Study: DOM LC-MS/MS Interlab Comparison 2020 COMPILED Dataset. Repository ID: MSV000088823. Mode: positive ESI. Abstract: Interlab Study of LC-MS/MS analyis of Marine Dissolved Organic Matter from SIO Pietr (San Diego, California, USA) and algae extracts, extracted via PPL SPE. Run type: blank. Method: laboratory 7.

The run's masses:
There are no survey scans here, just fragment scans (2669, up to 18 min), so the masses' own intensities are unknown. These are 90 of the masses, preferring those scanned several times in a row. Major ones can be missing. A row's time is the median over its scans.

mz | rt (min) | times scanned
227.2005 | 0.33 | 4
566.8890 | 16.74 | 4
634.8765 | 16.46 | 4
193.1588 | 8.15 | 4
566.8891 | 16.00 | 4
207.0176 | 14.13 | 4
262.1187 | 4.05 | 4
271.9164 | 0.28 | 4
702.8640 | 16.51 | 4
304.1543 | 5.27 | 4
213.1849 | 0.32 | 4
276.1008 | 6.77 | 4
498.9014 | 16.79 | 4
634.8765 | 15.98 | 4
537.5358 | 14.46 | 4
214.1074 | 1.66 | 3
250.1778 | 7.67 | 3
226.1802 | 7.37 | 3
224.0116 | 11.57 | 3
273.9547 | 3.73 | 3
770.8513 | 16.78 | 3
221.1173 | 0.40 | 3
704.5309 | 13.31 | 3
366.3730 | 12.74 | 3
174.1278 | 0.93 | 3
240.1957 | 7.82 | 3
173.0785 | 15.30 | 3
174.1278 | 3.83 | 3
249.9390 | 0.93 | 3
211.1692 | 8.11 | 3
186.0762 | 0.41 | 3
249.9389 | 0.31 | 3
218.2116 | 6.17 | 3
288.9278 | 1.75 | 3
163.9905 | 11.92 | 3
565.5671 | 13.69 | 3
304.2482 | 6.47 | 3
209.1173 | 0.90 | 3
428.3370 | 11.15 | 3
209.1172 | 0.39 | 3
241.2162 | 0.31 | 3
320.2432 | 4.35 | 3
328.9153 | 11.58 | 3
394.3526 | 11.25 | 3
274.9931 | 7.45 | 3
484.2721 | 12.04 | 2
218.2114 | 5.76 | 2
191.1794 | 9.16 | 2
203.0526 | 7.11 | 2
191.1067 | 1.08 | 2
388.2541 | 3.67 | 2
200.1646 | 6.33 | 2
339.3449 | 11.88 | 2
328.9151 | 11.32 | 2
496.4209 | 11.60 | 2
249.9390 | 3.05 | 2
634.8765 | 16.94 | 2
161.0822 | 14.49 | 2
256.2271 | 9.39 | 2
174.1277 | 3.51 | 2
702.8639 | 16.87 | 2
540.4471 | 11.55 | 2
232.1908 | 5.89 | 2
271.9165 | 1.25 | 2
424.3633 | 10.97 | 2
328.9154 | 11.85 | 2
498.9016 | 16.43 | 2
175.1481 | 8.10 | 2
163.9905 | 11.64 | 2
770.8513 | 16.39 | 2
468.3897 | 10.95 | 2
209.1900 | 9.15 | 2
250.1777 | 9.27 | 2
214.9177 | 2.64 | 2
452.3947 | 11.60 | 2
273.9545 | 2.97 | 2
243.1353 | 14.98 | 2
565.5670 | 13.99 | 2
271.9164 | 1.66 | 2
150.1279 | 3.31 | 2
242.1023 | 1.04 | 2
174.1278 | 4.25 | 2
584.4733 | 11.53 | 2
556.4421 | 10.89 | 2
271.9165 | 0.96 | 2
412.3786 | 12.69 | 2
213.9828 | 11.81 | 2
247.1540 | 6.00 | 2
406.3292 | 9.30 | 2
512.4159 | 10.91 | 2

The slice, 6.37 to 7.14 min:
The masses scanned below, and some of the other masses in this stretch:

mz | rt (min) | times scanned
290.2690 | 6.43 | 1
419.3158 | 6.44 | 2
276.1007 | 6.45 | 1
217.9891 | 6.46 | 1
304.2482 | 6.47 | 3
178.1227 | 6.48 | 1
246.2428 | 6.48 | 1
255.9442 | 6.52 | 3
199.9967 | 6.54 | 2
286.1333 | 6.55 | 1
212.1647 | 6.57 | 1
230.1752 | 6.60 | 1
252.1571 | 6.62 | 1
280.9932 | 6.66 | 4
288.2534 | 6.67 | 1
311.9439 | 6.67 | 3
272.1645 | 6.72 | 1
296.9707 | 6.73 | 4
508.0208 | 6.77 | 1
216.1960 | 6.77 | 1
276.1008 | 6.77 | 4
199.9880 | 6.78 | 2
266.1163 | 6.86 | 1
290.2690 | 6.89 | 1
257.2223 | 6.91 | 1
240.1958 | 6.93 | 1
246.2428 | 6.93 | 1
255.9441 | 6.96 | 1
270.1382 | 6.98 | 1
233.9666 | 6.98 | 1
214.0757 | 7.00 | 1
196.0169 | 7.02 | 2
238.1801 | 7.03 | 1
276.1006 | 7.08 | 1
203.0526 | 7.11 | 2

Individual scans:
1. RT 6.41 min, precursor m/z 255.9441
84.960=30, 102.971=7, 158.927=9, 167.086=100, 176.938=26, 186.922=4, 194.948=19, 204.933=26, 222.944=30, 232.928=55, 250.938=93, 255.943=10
Likely inorganic or metal-containing ion.

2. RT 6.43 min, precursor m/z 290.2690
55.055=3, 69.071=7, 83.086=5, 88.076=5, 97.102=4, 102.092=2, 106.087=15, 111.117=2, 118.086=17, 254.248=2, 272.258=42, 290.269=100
Likely formula C16H35NO3 ([M+H]+, ion C16H36NO3+). Class: Organonitrogen compounds.
Peaks:
- 290.269 C16H36NO3+ (precursor)
- 254.248 C16H32NO+
- 118.086 C5H12NO2+
- 111.117 C8H15+
- 106.087 C4H12NO2+
- 102.092 C5H12NO+
- 97.102 C7H13+
- 88.076 C4H10NO+
- 83.086 C6H11+
- 69.071 C5H9+
- 55.055 C4H7+
Structure candidates for C16H35NO3 [M+H]+, most likely first:
- 1-[bis(2-hydroxyethyl)amino]dodecan-2-ol, CCCCCCCCCCC(O)CN(CCO)CCO (0.14)
- not listed (0.86)

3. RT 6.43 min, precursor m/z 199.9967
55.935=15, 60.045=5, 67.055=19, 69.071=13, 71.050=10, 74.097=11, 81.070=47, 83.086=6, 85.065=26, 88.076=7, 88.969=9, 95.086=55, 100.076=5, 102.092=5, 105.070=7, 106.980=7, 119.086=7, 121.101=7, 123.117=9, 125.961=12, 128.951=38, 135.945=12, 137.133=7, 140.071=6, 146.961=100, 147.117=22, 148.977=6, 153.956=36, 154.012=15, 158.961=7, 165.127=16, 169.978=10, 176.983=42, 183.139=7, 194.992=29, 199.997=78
Probably not a sample metabolite as such: iron adduct ion, FeC2H9N4O2Na+.

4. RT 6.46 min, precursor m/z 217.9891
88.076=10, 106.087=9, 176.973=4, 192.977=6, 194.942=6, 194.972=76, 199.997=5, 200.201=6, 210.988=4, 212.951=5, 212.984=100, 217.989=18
Likely inorganic or metal-containing ion.

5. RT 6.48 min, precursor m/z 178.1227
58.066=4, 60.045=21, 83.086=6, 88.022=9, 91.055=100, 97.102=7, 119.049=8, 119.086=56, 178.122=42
Tentatively CC(=O)NC(C)Cc1ccccc1 (C11H15NO, [M+H]+). Class: Benzene and substituted derivatives.
Peaks:
- 178.122 C11H16NO+ (precursor)
- 119.086 C9H11+
- 119.049 C8H7O+
- 97.102 C7H13+
- 91.055 C7H7+
- 83.086 C6H11+
- 60.045 C2H6NO+
- 58.066 C3H8N+
Structure candidates for C11H15NO [M+H]+, most likely first:
- CC(=O)NC(C)Cc1ccccc1 (0.57)
- not listed (0.43)

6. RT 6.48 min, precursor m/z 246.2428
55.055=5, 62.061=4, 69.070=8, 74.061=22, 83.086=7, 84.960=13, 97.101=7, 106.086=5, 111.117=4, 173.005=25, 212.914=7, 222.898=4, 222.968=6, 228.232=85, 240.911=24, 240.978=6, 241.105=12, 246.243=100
Likely formula C14H31NO2 ([M+H]+, ion C14H32NO2+).
Peaks:
- 246.243 C14H32NO2+ (precursor)
- 228.232 C14H30NO+
- 111.117 C8H15+
- 106.086 C4H12NO2+
- 97.101 C7H13+
- 83.086 C6H11+
- 74.061 C3H8NO+
- 69.070 C5H9+
- 62.061 C2H8NO+
- 55.055 C4H7+

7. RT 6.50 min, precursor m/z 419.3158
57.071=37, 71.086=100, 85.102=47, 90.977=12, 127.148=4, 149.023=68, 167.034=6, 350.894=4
Likely formula C26H42O4 ([M+H]+, ion C26H43O4+). Class: Benzene and substituted derivatives.
Peaks:
- 167.034 C8H7O4+
- 149.023 C8H5O3+
- 127.148 C9H19+
- 85.102 C6H13+
- 71.086 C5H11+
- 57.071 C4H9+

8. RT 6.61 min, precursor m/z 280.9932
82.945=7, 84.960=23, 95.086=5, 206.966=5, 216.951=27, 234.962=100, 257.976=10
Likely inorganic or metal-containing ion.

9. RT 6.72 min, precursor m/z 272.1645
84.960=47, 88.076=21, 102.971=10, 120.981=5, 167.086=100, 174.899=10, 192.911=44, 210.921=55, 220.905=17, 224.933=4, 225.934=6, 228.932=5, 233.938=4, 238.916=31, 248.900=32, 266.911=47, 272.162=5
Ion formula C17H22NO2+; adduct and structure open. Much of the strong signal is not assigned to this ion.

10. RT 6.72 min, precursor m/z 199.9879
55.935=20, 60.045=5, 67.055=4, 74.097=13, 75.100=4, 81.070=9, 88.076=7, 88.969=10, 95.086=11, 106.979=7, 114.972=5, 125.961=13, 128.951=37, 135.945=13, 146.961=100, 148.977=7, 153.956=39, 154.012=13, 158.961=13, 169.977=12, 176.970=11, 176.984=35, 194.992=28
Likely inorganic or metal-containing ion.

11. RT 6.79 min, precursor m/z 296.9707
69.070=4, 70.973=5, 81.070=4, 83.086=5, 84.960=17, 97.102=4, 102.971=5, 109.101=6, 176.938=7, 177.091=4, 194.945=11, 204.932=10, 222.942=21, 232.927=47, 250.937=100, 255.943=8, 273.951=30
Likely inorganic or metal-containing ion.

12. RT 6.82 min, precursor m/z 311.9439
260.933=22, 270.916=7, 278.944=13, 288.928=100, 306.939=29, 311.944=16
Likely inorganic or metal-containing ion.

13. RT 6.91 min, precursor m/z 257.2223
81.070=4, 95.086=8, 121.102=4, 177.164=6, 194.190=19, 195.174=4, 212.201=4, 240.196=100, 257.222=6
Likely formula C14H28N2O2 ([M+H]+, ion C14H29N2O2+). Class: Fatty Acyls.
Peaks:
- 257.222 C14H29N2O2+ (precursor)
- 240.196 C14H26NO2+
- 212.201 C13H26NO+
- 195.174 C13H23O+
- 194.190 C13H24N+
- 177.164 C13H21+
- 121.102 C9H13+
- 95.086 C7H11+
- 81.070 C6H9+
Structure candidates, most likely first:
- tetradecanediamide, NC(=O)CCCCCCCCCCCCC(N)=O as [M+H]+ (0.44)
- 13-cyanotridecanoic acid, N#CCCCCCCCCCCCCC(=O)O as [M+NH4]+ (0.07)
- not listed (0.49)

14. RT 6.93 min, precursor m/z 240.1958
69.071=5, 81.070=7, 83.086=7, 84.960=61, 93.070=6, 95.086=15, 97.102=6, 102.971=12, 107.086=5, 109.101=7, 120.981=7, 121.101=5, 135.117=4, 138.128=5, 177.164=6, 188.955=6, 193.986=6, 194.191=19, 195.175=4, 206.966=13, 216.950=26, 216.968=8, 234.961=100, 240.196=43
Comes out with scan 13, and together they fit one molecule, C14H28N2O2, as [M+H]+ there and [M+H-NH3]+ here. So this ion is probably C14H26NO2+.

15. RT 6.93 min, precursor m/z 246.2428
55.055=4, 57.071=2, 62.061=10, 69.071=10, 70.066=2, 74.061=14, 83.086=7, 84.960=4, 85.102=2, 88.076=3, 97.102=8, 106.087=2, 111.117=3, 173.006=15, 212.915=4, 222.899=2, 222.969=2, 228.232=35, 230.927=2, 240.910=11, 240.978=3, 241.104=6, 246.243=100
Likely formula C14H31NO2 ([M+H]+, ion C14H32NO2+).
Peaks:
- 246.243 C14H32NO2+ (precursor)
- 228.232 C14H30NO+
- 111.117 C8H15+
- 106.087 C4H12NO2+
- 97.102 C7H13+
- 88.076 C4H10NO+
- 85.102 C6H13+
- 83.086 C6H11+
- 74.061 C3H8NO+
- 70.066 C4H8N+
- 69.071 C5H9+
- 62.061 C2H8NO+
- 57.071 C4H9+
- 55.055 C4H7+
Structure candidates for C14H31NO2 [M+H]+, most likely first:
- CCCCCCCCCCCCC(O)CNO (0.10)
- 1-(2-hydroxyethylamino)dodecan-2-ol, CCCCCCCCCCC(O)CNCCO (0.09)
- not listed (0.81)

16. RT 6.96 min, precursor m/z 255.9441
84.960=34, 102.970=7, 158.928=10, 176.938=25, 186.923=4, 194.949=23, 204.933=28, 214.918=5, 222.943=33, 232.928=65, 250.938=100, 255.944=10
Likely inorganic or metal-containing ion.

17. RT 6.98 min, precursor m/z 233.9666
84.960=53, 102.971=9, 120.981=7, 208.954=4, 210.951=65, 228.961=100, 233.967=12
Likely inorganic or metal-containing ion.

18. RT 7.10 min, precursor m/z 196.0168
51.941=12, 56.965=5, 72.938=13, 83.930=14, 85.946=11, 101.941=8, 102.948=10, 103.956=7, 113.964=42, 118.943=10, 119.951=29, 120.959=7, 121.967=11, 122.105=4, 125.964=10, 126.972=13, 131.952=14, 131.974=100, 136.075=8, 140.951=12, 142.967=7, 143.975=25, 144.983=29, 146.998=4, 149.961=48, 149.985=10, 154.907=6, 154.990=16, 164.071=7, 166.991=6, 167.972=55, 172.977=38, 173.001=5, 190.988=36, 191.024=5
Likely inorganic or metal-containing ion.

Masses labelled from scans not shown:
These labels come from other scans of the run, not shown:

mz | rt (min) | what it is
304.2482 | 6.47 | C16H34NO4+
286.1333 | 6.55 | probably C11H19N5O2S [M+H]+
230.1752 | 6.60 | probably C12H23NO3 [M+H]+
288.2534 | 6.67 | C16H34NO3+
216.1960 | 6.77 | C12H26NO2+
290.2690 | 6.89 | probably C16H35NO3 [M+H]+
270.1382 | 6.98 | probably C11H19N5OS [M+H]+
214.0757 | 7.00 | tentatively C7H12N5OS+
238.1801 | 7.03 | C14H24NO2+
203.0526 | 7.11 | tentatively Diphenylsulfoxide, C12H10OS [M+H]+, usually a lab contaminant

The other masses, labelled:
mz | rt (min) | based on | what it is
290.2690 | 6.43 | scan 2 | probably C16H35NO3 [M+H]+
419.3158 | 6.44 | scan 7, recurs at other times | probably C26H42O4 [M+H]+ (perhaps background, or a peak's tail)
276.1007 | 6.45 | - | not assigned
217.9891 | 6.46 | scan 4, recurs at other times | probably an inorganic or metal-containing ion (perhaps background, or a peak's tail)
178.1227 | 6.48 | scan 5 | tentatively CC(=O)NC(C)Cc1ccccc1, C11H15NO [M+H]+
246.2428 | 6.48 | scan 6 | probably C14H31NO2 [M+H]+
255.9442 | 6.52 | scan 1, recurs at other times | probably an inorganic or metal-containing ion (perhaps background, or a peak's tail)
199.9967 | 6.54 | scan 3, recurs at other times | probably an iron adduct ion (perhaps background, or a peak's tail)
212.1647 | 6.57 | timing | probably [M+H-H2O]+ of the molecule that gives 230.1752 (C12H23NO3)
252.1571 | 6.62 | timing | probably [M+Na]+ of the molecule that gives 230.1752 (C12H23NO3)
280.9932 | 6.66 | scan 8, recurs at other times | probably an inorganic or metal-containing ion (perhaps background, or a peak's tail)
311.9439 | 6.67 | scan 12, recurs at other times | probably an inorganic or metal-containing ion (perhaps background, or a peak's tail)
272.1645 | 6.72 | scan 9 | probably C17H22NO2+ (the spectrum may be mixed)
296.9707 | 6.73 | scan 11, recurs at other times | probably an inorganic or metal-containing ion (perhaps background, or a peak's tail)
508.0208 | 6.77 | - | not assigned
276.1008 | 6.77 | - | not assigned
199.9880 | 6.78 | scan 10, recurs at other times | probably an inorganic or metal-containing ion (perhaps background, or a peak's tail)
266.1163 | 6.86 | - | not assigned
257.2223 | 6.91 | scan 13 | probably C14H28N2O2 [M+H]+
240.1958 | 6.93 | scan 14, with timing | probably [M+H-NH3]+ of the molecule that gives 257.2223 (C14H28N2O2)
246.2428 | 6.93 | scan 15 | probably C14H31NO2 [M+H]+
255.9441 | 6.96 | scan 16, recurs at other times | probably an inorganic or metal-containing ion (perhaps background, or a peak's tail)
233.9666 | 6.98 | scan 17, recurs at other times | probably an inorganic or metal-containing ion (perhaps background, or a peak's tail)
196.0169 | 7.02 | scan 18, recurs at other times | probably an inorganic or metal-containing ion (perhaps background, or a peak's tail)
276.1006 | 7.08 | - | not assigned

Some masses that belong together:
- At 6.60 min, 3 masses probably come from one molecule, C12H23NO3: 230.1752 [M+H]+, 252.1571 [M+Na]+ and 212.1647 [M+H-H2O]+.
- At 6.91 min, 2 masses probably come from one molecule, C14H28N2O2: 257.2223 [M+H]+ and 240.1958 [M+H-NH3]+.